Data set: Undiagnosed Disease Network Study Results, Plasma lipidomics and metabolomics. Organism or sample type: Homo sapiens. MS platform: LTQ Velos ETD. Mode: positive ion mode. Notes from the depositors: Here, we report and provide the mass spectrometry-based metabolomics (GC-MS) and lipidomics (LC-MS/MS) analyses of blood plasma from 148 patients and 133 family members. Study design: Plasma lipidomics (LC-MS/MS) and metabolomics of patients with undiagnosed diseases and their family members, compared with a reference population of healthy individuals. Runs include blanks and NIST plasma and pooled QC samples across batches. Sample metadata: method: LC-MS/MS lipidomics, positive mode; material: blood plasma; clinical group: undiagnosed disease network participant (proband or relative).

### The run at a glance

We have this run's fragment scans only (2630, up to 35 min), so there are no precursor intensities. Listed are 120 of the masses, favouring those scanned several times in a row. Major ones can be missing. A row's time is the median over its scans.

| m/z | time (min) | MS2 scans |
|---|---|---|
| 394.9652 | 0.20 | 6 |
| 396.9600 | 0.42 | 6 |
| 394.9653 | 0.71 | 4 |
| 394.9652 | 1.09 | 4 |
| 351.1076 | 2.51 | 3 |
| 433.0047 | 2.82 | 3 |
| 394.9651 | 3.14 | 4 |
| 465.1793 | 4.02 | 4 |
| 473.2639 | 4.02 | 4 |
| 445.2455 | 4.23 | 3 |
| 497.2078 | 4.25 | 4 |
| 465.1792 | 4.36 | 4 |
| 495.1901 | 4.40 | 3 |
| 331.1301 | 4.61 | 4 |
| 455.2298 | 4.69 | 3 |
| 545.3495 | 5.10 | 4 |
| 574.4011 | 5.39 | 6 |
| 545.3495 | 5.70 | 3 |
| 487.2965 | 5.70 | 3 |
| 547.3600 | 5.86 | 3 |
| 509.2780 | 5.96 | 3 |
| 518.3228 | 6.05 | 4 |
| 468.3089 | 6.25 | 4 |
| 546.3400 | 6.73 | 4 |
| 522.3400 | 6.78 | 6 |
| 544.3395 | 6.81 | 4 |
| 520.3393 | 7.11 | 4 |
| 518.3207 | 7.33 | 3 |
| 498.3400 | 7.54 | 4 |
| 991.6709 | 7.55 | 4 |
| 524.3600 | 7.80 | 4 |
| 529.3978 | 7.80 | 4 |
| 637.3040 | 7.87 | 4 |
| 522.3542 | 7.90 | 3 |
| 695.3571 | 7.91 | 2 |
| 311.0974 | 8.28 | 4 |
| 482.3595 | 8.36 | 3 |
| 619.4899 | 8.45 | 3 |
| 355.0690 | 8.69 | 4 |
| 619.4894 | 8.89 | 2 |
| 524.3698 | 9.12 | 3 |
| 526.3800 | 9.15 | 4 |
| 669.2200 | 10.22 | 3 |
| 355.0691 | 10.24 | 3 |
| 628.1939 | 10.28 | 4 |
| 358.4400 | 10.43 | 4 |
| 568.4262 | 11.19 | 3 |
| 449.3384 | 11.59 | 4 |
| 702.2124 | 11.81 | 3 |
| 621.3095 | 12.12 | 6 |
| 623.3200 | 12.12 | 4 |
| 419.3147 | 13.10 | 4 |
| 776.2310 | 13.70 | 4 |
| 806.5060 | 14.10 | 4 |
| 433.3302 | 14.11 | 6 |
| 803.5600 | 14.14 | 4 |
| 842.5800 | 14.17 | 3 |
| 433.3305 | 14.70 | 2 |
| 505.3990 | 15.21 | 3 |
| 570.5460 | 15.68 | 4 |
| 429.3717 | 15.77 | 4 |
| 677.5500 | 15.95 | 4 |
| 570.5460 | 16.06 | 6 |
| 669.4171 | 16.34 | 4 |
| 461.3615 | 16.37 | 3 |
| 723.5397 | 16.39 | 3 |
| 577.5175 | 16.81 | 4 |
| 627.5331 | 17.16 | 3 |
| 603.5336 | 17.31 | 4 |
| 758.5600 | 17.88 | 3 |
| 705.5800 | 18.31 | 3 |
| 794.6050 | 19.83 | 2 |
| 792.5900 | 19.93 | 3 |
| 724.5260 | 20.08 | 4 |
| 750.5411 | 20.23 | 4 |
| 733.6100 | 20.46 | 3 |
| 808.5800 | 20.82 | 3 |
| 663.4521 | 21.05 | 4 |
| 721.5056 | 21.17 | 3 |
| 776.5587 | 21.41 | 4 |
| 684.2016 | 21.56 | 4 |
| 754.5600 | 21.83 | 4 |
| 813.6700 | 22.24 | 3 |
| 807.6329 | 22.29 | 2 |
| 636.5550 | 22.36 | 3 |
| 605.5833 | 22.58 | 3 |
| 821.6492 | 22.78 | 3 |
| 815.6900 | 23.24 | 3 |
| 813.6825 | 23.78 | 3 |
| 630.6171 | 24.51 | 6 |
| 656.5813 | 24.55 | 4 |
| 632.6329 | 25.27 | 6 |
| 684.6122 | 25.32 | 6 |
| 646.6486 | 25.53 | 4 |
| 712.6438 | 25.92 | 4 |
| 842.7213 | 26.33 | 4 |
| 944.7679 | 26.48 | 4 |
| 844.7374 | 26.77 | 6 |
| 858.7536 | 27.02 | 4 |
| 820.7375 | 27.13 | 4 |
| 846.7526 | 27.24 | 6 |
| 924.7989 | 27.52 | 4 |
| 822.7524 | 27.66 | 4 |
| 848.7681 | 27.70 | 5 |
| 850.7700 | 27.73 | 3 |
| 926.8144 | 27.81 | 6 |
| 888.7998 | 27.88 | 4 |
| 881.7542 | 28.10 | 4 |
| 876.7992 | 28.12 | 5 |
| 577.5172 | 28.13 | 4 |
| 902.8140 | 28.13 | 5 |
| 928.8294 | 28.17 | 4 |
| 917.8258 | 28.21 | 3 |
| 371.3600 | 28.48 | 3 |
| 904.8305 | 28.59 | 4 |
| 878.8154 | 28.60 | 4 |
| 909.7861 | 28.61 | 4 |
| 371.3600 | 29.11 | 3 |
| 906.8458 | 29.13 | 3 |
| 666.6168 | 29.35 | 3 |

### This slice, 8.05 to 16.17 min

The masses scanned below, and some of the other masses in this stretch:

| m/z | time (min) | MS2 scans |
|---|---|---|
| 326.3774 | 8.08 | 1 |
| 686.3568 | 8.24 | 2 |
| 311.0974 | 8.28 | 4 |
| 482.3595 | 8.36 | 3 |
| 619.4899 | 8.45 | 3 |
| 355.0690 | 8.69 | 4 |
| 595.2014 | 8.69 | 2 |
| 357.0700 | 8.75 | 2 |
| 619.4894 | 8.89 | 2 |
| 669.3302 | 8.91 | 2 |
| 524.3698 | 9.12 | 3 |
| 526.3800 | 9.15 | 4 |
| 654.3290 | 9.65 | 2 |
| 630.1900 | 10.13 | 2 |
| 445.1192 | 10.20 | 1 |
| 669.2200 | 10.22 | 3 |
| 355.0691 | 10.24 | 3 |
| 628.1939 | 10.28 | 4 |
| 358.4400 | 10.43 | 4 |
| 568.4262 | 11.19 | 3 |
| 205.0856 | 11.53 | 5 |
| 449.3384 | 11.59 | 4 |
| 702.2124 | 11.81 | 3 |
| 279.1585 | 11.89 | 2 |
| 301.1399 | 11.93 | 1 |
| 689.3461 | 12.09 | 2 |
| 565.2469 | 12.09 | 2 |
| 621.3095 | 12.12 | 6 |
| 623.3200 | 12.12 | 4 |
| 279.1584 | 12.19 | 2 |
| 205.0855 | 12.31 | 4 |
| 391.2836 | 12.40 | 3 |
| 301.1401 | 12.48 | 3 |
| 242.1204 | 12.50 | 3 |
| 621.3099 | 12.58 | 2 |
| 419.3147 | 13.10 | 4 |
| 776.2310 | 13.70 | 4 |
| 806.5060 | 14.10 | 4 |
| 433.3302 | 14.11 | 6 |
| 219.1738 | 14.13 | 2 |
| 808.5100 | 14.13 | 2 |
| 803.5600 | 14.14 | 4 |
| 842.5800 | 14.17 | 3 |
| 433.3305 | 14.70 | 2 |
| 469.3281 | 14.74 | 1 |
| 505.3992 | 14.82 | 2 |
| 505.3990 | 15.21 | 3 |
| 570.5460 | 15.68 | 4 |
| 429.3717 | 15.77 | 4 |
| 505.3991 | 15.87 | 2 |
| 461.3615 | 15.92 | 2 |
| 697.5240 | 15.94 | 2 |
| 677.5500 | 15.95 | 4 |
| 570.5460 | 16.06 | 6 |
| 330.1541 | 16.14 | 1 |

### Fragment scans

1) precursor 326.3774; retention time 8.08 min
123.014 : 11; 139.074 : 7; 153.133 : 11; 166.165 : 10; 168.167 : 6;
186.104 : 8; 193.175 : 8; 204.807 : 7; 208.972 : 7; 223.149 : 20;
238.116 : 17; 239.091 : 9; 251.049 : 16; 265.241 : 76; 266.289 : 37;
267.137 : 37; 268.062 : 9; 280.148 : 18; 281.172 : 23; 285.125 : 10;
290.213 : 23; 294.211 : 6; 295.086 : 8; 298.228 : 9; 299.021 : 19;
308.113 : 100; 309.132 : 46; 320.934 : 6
Tentative composition C22H48N+.

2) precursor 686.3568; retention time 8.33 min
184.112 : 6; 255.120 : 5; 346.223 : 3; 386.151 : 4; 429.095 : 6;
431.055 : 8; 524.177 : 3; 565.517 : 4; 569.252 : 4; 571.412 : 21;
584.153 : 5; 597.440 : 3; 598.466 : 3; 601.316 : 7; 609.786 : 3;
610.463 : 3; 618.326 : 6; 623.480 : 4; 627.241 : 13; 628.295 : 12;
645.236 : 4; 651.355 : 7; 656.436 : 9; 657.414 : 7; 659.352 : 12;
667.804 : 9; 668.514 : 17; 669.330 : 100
Losses from the precursor: NH3 to 669.330.

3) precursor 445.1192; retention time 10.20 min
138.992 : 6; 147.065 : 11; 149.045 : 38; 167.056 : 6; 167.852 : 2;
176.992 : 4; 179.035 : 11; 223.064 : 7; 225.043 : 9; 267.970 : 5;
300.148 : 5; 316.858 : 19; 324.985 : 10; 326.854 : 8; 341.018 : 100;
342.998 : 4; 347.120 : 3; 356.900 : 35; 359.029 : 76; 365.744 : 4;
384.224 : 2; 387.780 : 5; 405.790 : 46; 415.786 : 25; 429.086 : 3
Likely siloxane background ion. Estimated probability 0.95.

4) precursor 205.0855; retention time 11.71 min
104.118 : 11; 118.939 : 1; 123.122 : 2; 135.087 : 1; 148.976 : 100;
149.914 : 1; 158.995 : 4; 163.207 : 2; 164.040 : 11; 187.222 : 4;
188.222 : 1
Tentative composition C12H13O3+. This scan alone may not settle the call. Much of the strong signal is not assigned to this ion.

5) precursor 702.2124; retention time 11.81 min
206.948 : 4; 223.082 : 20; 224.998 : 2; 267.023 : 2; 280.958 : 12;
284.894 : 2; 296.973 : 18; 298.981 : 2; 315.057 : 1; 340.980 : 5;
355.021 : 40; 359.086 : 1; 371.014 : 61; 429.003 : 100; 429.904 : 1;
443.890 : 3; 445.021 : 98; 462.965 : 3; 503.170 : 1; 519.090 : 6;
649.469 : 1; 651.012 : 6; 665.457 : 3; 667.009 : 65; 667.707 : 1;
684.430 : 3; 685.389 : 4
Likely siloxane background ion. This scan alone may not settle the call. Estimated probability 0.93.

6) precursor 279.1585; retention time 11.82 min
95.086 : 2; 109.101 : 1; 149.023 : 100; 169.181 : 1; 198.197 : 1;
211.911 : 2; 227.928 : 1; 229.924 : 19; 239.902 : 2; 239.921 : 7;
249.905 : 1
Likely formula C16H22O4 ([M+H]+, ion C16H23O4+). Estimated probability 0.92. Likely class: Benzene and substituted derivatives.
Peak formulas, by exact mass:
- m/z 149.023 C8H5O3+

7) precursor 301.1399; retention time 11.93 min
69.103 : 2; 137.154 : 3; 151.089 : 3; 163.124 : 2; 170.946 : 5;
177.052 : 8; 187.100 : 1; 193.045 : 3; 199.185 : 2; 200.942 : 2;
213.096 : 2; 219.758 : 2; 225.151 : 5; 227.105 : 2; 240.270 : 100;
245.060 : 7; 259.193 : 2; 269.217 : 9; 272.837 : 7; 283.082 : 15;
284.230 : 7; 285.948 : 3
Composition C16H22NaO4+; not identified further. This scan alone may not settle the call. Much of the strong signal is not assigned to this ion.

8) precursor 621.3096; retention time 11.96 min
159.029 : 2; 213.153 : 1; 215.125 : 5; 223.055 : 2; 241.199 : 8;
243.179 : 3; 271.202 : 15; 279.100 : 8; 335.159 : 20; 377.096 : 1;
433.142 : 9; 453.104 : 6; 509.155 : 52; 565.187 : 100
Composition C33H51O7P2+; not identified further. This scan alone may not settle the call. Much of the strong signal is not assigned to this ion.

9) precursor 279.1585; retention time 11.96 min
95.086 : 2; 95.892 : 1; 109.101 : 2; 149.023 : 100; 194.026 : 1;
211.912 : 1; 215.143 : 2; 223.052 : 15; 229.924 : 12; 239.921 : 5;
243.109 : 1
Likely formula C16H22O4 ([M+H]+, ion C16H23O4+). Estimated probability 0.91. Likely class: Benzene and substituted derivatives.
Peak formulas, by exact mass:
- m/z 149.023 C8H5O3+

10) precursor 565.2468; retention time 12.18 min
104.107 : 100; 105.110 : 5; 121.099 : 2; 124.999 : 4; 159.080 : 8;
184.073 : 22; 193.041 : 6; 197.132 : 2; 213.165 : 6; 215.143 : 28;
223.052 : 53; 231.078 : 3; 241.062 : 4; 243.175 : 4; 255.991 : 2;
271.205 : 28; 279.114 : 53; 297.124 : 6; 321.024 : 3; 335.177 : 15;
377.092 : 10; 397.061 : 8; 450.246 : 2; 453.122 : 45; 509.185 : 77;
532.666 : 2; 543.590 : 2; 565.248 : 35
Losses from the precursor: C4H8 to 509.185. Small ions: 104.107 C5H14NO+.

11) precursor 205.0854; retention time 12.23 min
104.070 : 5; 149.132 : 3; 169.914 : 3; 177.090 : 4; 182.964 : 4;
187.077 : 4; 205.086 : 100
Tentative composition C12H13O3+.

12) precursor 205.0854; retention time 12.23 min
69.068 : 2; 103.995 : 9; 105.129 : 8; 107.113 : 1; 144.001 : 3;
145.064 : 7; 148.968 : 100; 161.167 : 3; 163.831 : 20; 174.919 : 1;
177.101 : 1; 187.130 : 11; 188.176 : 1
Tentative composition C12H13O3+. This scan alone may not settle the call. Much of the strong signal is not assigned to this ion.

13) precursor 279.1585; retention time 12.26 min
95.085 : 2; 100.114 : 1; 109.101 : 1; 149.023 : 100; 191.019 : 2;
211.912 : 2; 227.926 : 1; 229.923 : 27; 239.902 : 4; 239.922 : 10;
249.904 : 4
Tentatively Dibutyl phthalate, CCCCOC(=O)c1ccccc1C(=O)OCCCC or a related isomer (C16H22O4, [M+H]+). Estimated probability 0.69.
Peak formulas, by exact mass:
- m/z 149.023 C8H5O3+

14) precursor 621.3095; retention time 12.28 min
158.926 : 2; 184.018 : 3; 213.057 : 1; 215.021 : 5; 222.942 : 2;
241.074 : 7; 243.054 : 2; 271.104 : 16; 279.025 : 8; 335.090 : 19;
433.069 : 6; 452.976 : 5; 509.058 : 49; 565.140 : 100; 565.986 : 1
Composition C33H51O7P2+; not identified further. This scan alone may not settle the call. Much of the strong signal is not assigned to this ion.

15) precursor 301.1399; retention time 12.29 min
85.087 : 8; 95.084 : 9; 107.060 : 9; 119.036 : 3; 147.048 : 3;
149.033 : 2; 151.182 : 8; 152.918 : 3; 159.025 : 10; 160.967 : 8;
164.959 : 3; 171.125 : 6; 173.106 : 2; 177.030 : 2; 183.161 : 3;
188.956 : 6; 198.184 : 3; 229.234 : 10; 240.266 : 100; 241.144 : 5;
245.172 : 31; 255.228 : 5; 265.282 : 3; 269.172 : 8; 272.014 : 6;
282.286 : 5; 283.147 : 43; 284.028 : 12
Composition C16H22NaO4+; not identified further. Another ion of the same compound would help confirm this. Much of the strong signal is not assigned to this ion.

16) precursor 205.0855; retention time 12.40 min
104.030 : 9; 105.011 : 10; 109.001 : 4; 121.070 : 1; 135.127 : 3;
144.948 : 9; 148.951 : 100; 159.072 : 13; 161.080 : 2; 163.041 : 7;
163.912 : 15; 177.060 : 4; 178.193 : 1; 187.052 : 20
Tentative composition C12H13O3+. This scan alone may not settle the call. Much of the strong signal is not assigned to this ion.

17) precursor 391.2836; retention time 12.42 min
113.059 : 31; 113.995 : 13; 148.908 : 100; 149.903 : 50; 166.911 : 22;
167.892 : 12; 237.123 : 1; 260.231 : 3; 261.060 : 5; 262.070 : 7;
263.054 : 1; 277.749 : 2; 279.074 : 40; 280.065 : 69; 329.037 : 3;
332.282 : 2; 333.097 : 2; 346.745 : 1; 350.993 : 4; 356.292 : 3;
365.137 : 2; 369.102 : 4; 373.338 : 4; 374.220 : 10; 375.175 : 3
Tentative composition C24H39O4+. Much of the strong signal is not assigned to this ion.

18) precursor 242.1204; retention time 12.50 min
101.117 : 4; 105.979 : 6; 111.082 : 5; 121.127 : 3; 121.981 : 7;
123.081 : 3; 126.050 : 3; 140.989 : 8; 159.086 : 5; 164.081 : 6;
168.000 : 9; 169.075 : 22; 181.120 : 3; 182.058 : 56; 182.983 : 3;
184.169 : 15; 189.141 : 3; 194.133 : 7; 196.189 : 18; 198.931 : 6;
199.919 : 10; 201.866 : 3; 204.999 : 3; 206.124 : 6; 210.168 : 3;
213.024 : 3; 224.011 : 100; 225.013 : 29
Tentative composition C12H20NO2S+. This scan alone may not settle the call. Much of the strong signal is not assigned to this ion.

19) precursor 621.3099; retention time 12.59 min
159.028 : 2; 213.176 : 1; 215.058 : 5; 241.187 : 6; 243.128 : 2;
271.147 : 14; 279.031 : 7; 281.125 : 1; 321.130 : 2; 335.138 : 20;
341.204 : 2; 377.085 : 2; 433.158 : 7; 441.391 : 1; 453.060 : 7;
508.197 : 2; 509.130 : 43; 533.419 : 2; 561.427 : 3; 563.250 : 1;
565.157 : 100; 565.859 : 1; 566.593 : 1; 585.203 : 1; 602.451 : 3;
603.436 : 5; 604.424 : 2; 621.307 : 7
Composition C33H51O7P2+; not identified further. This scan alone may not settle the call. Much of the strong signal is not assigned to this ion.

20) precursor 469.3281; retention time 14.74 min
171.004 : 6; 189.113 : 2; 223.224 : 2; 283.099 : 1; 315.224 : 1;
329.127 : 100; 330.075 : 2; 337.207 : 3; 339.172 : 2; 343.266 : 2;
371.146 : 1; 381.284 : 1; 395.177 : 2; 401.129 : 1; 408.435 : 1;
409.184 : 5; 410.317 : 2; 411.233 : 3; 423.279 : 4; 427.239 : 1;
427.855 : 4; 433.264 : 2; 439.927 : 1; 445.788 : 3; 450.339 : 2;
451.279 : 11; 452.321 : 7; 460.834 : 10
Tentative composition C28H46NaO4+. Another ion of the same compound would help confirm this. Much of the strong signal is not assigned to this ion.

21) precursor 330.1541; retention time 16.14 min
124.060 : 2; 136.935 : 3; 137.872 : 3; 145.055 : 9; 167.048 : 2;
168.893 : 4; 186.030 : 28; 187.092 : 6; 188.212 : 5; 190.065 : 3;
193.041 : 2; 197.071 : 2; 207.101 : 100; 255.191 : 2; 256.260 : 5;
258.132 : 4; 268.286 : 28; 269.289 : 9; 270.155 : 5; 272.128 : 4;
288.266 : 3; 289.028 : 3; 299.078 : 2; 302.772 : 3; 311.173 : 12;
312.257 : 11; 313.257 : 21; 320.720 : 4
Tentative composition C15H24NO7+. Estimated probability 0.56.
Peak formulas, by exact mass:
- m/z 207.101 C12H15O3+

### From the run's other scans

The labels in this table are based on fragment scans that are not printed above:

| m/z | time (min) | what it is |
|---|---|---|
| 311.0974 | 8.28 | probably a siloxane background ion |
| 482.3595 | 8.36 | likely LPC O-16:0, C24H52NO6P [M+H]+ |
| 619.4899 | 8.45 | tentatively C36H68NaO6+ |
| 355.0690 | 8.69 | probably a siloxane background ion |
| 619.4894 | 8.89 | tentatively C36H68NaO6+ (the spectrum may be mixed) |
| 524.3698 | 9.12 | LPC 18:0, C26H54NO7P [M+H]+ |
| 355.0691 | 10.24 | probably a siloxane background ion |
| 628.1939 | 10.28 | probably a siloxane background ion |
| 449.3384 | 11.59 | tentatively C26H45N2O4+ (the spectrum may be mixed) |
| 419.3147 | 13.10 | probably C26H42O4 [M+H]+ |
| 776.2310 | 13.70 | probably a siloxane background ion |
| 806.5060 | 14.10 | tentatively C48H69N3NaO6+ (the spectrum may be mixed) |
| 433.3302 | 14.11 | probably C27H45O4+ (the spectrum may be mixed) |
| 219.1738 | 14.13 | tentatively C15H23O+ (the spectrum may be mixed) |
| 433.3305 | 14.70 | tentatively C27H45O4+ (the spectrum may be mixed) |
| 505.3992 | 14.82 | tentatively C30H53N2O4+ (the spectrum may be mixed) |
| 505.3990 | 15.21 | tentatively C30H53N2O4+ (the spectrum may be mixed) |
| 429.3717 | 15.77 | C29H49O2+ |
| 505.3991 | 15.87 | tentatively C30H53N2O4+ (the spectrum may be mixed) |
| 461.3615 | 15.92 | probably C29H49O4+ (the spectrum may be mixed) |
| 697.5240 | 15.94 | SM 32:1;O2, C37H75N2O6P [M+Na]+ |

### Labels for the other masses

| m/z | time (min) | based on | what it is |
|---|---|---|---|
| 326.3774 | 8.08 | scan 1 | tentatively C22H48N+ |
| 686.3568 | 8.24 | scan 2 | unlabelled |
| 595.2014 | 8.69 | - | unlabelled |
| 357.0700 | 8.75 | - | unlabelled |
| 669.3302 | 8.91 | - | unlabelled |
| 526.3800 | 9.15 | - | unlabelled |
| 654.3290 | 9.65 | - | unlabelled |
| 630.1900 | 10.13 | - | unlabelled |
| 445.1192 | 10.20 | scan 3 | probably a siloxane background ion |
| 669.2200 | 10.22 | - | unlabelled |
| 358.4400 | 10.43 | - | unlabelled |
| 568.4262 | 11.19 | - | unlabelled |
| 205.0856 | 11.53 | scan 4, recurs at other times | tentatively C12H13O3+ (the spectrum may be mixed) (perhaps background, or a peak's tail) |
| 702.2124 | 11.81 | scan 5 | probably a siloxane background ion |
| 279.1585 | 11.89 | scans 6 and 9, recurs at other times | probably C16H22O4 [M+H]+ (perhaps background, or a peak's tail) |
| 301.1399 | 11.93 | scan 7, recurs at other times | probably C16H22NaO4+ (the spectrum may be mixed) (perhaps background, or a peak's tail) |
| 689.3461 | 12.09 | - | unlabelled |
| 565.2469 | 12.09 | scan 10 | unlabelled |
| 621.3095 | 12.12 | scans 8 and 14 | probably C33H51O7P2+ (the spectrum may be mixed) |
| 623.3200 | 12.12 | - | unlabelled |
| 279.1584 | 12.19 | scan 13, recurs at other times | tentatively Dibutyl phthalate or an isomer, C16H22O4 [M+H]+, usually a lab contaminant (perhaps background, or a peak's tail) |
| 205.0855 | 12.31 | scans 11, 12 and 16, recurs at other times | tentatively C12H13O3+ (perhaps background, or a peak's tail) |
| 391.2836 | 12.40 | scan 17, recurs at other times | tentatively C24H39O4+ (the spectrum may be mixed) (perhaps background, or a peak's tail) |
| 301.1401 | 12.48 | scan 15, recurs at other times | probably C16H22NaO4+ (the spectrum may be mixed) (perhaps background, or a peak's tail) |
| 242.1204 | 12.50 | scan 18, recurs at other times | tentatively C12H20NO2S+ (the spectrum may be mixed) (perhaps background, or a peak's tail) |
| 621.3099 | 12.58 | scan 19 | probably C33H51O7P2+ (the spectrum may be mixed) |
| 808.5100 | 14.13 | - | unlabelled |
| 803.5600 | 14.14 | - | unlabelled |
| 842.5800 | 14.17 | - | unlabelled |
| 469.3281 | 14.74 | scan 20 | tentatively C28H46NaO4+ (the spectrum may be mixed) |
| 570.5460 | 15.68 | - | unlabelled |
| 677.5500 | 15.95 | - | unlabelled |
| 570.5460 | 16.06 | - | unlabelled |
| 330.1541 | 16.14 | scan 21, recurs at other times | tentatively C15H24NO7+ (perhaps background, or a peak's tail) |